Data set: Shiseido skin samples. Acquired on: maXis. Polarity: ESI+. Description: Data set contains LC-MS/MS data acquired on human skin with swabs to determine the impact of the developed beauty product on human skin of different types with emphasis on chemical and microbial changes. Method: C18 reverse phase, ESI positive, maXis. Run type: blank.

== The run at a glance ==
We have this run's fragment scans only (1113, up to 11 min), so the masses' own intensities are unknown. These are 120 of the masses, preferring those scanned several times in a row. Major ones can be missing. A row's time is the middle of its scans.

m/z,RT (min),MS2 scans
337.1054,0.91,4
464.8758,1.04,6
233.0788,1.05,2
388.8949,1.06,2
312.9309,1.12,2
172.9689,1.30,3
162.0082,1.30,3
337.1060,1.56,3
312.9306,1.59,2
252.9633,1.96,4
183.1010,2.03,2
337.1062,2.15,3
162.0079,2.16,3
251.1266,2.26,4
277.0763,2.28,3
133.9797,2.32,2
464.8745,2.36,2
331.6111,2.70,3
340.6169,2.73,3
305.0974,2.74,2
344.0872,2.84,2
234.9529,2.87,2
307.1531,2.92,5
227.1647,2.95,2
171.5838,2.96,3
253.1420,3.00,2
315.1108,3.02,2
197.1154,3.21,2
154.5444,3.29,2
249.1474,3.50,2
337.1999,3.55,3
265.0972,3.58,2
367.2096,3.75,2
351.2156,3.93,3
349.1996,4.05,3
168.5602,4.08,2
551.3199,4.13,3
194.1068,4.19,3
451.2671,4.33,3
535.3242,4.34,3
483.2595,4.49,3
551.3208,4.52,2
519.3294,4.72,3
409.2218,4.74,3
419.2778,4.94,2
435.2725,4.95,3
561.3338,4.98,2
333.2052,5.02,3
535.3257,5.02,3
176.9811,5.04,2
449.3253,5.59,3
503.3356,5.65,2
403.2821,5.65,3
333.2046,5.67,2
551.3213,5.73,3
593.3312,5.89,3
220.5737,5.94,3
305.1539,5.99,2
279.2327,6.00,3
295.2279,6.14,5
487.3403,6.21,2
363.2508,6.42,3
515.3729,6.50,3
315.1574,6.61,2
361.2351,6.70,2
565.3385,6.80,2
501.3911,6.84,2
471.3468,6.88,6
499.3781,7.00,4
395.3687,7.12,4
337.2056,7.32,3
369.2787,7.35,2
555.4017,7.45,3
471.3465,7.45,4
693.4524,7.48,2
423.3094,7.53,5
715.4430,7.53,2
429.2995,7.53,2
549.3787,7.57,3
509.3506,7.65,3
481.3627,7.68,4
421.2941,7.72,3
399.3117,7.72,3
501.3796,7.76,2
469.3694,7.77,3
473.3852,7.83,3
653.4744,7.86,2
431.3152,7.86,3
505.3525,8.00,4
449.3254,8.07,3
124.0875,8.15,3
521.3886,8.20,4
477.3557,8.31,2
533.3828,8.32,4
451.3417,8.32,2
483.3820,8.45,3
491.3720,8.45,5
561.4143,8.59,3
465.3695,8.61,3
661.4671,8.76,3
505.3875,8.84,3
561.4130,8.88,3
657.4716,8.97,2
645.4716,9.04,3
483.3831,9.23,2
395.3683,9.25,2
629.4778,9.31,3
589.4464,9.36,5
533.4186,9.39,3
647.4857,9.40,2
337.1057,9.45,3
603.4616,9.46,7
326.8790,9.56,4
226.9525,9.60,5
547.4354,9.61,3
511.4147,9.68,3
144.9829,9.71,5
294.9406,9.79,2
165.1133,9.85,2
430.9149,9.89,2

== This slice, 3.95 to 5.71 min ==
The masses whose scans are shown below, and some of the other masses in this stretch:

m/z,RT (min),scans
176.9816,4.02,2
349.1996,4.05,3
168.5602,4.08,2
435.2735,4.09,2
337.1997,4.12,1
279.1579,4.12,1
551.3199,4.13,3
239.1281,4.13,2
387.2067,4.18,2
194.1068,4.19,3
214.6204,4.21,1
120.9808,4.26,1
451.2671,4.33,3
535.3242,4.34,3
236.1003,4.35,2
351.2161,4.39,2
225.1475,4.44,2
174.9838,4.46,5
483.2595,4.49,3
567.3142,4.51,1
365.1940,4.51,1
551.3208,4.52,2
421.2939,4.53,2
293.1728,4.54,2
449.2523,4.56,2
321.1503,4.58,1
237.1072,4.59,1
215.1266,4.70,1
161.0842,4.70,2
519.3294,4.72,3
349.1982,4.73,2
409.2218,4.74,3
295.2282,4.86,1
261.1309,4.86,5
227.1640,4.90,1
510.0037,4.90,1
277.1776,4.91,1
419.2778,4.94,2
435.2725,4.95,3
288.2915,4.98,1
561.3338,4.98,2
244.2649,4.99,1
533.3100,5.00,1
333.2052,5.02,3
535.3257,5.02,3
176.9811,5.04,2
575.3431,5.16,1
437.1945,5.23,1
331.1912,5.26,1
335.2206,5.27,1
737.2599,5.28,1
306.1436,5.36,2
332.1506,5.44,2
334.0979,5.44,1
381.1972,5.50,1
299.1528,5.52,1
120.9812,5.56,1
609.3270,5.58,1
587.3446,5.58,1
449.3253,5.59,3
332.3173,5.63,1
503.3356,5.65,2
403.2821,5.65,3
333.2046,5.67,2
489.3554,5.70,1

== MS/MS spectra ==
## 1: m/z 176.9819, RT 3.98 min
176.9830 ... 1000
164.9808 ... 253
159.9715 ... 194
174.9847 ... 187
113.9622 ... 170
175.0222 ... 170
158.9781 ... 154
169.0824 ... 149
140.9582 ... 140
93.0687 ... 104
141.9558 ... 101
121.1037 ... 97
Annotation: Likely inorganic or metal-containing ion. This scan alone may not settle the call.

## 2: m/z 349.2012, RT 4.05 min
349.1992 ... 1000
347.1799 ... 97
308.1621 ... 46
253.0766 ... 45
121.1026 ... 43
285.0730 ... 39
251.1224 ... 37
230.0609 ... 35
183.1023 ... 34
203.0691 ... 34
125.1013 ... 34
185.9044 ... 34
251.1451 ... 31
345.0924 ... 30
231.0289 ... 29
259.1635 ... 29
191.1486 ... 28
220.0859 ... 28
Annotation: Fragments with one fitting formula: 121.1026 C9H13+. No formula scored well. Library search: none.

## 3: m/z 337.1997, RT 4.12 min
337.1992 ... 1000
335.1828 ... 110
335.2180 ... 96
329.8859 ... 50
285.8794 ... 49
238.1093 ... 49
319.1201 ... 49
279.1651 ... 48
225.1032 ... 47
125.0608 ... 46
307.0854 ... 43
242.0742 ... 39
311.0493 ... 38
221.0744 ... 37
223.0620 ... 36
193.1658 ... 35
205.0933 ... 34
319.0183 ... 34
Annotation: Ion formula probably C17H30NaO5+. This spectrum alone may not be enough to confirm it.

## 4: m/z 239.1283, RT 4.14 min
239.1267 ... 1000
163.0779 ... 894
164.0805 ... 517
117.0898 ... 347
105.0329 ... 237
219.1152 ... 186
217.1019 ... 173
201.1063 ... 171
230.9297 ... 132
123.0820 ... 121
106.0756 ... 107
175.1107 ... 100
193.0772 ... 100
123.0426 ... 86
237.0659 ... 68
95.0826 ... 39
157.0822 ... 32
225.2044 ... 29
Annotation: Ion formula probably C13H19O4+. Some main peaks are unassigned, so the spectrum may be mixed.

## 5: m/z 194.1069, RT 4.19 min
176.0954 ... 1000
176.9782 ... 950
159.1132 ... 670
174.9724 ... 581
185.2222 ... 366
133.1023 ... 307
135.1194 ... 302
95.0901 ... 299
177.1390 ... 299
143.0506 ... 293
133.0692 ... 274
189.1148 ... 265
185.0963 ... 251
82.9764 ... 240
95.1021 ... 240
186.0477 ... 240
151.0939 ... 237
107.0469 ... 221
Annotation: Precursor loses H2O to 176.0954. No formula scored well. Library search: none.

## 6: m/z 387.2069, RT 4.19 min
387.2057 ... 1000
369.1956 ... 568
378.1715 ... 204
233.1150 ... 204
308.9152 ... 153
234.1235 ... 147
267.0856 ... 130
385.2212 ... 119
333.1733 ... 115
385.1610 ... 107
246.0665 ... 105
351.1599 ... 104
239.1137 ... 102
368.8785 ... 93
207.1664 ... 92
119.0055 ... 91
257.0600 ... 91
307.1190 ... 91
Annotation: Precursor loses H2O to 369.1956, 3 H2O to 333.1733. No formula scored well. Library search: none.

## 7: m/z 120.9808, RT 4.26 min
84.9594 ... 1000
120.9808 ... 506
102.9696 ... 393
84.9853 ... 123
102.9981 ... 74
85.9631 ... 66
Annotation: Reads as calcium adduct ion (CaCH5O4+). This scan alone may not settle the call.

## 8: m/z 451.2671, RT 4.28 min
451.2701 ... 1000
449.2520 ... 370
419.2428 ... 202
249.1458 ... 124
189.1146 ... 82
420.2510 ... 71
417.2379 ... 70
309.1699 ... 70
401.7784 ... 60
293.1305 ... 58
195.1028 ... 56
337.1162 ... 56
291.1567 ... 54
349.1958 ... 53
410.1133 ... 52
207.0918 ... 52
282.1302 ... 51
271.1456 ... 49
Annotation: Precursor loses CH4O to 419.2428. No formula scored well. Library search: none.

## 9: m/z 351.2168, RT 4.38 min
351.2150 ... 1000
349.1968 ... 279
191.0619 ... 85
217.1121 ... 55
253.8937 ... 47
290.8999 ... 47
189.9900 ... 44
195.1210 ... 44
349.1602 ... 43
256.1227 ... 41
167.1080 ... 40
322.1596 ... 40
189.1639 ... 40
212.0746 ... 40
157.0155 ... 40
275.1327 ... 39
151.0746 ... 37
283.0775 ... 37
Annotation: Precursor loses C6H10O5 to 189.1639. No formula scored well. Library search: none.

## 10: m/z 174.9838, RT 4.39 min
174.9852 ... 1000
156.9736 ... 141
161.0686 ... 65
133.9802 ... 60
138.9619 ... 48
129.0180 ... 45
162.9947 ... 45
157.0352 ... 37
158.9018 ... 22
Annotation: Likely inorganic or metal-containing ion. This scan alone may not settle the call.

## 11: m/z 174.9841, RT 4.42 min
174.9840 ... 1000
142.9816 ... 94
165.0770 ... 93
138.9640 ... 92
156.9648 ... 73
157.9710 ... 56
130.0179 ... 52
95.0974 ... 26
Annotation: Likely inorganic or metal-containing ion. This scan alone may not settle the call.

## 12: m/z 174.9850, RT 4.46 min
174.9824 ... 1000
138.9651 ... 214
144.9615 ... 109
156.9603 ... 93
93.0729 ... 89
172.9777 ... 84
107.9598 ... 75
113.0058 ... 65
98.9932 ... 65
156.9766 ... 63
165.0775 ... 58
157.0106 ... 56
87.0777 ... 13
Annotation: Likely inorganic or metal-containing ion. This scan alone may not settle the call.

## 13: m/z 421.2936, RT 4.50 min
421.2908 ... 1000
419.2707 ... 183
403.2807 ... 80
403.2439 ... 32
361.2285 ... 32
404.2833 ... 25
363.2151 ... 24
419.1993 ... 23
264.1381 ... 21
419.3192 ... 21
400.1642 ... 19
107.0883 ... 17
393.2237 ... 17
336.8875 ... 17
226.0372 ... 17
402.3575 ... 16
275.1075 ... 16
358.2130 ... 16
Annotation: Precursor loses H2O to 403.2807. Candidate ion formulas, none certain: C20H41N2O7+ 0.24. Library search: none.

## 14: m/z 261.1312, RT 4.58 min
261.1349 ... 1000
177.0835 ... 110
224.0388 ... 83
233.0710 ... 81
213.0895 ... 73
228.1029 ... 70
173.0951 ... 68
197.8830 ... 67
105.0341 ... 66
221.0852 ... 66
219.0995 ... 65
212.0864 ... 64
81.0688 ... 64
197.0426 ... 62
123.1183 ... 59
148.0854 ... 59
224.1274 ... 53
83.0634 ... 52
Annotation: Precursor loses C6H12O6 to 81.0688. Fragments with one fitting formula: 123.1183 C9H15+. No formula scored well. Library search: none.

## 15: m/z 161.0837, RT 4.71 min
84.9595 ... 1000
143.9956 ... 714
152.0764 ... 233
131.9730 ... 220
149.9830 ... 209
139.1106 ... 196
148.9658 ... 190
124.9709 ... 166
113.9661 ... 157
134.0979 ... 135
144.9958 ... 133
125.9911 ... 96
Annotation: Reads as calcium adduct ion (CaC6H17O2+).

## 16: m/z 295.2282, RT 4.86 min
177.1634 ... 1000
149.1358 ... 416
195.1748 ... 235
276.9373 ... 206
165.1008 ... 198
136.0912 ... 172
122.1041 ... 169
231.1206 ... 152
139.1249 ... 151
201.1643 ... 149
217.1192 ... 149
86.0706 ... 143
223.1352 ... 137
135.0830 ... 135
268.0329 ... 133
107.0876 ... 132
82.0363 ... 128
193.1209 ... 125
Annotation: Ion formula probably C18H31O3+. Some main peaks are unassigned, so the spectrum may be mixed.

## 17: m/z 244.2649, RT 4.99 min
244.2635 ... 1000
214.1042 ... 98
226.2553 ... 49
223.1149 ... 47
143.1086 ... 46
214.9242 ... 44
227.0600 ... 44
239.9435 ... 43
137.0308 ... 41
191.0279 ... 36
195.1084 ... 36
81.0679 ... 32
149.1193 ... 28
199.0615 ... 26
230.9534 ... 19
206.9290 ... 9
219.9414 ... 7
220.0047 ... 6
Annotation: Precursor loses H2O to 226.2553. No formula scored well. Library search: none.

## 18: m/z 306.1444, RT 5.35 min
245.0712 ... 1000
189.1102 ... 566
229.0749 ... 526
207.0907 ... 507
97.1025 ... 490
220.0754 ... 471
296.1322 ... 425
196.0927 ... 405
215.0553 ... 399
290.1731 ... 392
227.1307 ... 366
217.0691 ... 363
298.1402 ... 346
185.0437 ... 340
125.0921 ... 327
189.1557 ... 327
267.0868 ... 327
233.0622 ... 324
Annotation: Fragments with one fitting formula: 97.1025 C7H13+. Candidate ion formulas, none certain: C15H20N3O4+ 0.11. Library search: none.

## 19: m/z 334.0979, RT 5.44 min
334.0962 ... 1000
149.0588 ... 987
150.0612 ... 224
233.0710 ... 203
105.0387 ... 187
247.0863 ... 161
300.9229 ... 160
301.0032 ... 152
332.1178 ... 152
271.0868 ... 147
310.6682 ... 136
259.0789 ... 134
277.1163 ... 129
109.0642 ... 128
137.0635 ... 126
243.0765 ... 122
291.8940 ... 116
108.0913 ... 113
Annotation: No formula scored well. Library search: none.

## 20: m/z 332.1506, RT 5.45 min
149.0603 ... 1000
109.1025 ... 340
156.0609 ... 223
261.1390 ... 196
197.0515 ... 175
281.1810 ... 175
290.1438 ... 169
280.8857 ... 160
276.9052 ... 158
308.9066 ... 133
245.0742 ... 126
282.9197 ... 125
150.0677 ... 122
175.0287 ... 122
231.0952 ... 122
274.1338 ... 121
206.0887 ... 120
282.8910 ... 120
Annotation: Ion formula probably C18H22NO5+.

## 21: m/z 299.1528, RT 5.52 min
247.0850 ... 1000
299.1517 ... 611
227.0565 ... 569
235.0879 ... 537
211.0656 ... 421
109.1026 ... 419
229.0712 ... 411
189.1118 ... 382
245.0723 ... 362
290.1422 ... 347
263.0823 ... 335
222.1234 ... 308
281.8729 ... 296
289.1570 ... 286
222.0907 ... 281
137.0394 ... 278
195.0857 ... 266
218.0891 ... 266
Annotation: Fragments with one fitting formula: 109.1026 C8H13+. No formula scored well. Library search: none.

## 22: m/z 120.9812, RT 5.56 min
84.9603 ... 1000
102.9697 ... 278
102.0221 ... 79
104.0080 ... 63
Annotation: Likely inorganic or metal-containing ion. This scan alone may not settle the call.

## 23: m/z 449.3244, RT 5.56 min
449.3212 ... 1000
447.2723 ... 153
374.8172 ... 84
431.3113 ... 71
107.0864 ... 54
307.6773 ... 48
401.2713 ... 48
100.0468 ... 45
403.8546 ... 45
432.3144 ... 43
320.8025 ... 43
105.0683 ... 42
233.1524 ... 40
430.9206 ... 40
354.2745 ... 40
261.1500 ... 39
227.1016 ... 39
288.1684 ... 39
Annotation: Precursor loses H2O to 431.3113. Fragments with one fitting formula: 107.0864 C8H11+. No formula scored well. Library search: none.

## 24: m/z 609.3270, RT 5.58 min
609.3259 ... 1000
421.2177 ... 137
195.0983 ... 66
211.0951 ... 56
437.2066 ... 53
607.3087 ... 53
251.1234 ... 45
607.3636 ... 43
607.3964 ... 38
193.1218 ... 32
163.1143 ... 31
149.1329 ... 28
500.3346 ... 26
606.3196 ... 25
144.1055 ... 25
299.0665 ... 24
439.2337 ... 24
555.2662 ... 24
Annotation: Ion formula probably C30H50NaO11+.
Peak formulas, by exact mass:
- 149.1329 C11H17+
- 195.0983 C9H16NaO3+
- 251.1234 C12H20NaO4+
- 437.2066 C19H33O11+ loss of C11H17Na
- 609.3259 precursor

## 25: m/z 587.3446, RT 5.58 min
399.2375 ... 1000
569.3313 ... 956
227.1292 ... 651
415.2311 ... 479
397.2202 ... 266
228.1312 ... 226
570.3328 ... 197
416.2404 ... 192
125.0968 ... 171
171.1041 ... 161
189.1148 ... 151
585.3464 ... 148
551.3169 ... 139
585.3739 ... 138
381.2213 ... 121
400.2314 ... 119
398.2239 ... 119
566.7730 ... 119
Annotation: Ion formula probably C30H51O11+.
Peak formulas, by exact mass:
- 125.0968 C8H13O+
- 227.1292 C12H19O4+
- 397.2202 C21H33O7+ loss of C9H18O4
- 399.2375 C21H35O7+ loss of C9H16O4
- 415.2311 C21H35O8+ loss of C9H16O3
- 551.3169 C30H47O9+ loss of 2 H2O
- 569.3313 C30H49O10+ loss of H2O

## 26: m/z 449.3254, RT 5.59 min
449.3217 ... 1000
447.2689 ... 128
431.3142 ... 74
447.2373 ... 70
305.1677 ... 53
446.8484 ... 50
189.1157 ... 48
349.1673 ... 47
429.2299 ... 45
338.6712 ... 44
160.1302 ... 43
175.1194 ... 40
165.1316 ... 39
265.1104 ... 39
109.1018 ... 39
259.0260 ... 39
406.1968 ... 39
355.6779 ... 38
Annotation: Precursor loses H2O to 431.3142. Fragments with one fitting formula: 109.1018 C8H13+. No formula scored well. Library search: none.

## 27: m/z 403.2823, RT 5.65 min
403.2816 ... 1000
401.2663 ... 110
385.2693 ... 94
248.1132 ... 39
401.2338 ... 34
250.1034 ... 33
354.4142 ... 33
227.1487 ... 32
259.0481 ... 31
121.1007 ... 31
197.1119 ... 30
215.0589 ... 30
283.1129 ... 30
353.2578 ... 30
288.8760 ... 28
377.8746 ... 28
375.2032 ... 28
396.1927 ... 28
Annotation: Precursor loses H2O to 385.2693. Candidate ion formulas, none certain: C20H39N2O6+ 0.32. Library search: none.

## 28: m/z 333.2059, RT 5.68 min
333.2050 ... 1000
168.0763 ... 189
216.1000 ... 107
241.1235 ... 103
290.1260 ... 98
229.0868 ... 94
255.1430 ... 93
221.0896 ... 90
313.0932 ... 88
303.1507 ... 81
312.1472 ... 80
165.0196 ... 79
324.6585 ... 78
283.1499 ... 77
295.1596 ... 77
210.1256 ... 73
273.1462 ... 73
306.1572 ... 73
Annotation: Ion formula probably C18H30NaO4+. This ion alone may not settle the call.

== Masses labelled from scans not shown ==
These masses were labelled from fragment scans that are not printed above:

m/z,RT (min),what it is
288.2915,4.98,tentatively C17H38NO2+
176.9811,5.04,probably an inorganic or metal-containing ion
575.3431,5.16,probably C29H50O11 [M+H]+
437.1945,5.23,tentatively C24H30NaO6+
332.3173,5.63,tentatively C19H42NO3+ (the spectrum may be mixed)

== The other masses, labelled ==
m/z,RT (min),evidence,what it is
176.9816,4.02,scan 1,probably an inorganic or metal-containing ion
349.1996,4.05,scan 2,unknown
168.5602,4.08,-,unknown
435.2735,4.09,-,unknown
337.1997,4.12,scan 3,tentatively C17H30NaO5+
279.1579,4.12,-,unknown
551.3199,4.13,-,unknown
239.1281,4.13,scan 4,tentatively C13H19O4+ (the spectrum may be mixed)
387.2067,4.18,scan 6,unknown
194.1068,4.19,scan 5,unknown
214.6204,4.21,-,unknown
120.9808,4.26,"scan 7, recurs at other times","probably a calcium adduct ion (perhaps background, or a peak's tail)"
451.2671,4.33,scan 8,unknown
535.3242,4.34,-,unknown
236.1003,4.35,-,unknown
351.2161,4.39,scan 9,unknown
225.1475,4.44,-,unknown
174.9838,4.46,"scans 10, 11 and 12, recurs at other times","probably an inorganic or metal-containing ion (perhaps background, or a peak's tail)"
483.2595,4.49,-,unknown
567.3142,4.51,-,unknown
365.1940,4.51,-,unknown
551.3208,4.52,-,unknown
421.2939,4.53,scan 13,unknown
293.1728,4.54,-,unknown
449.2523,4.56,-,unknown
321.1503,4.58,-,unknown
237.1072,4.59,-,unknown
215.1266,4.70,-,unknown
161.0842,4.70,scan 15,probably a calcium adduct ion
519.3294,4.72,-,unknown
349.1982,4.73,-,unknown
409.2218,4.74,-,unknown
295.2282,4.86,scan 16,tentatively C18H31O3+ (the spectrum may be mixed)
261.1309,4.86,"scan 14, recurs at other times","unknown (perhaps background, or a peak's tail)"
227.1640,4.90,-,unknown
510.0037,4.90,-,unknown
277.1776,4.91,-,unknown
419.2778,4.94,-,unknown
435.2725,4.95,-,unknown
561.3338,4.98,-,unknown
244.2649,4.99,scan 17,unknown
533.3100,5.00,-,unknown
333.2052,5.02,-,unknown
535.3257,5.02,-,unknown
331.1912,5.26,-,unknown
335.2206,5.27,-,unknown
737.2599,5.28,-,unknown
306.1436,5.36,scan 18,unknown
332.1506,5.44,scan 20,tentatively C18H22NO5+
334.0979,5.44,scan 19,unknown
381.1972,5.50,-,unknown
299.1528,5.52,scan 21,unknown
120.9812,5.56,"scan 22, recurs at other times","probably an inorganic or metal-containing ion (perhaps background, or a peak's tail)"
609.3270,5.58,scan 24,tentatively C30H50NaO11+
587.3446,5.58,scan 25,tentatively C30H51O11+
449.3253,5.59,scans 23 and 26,unknown
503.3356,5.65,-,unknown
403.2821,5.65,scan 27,unknown
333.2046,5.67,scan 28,tentatively C18H30NaO4+
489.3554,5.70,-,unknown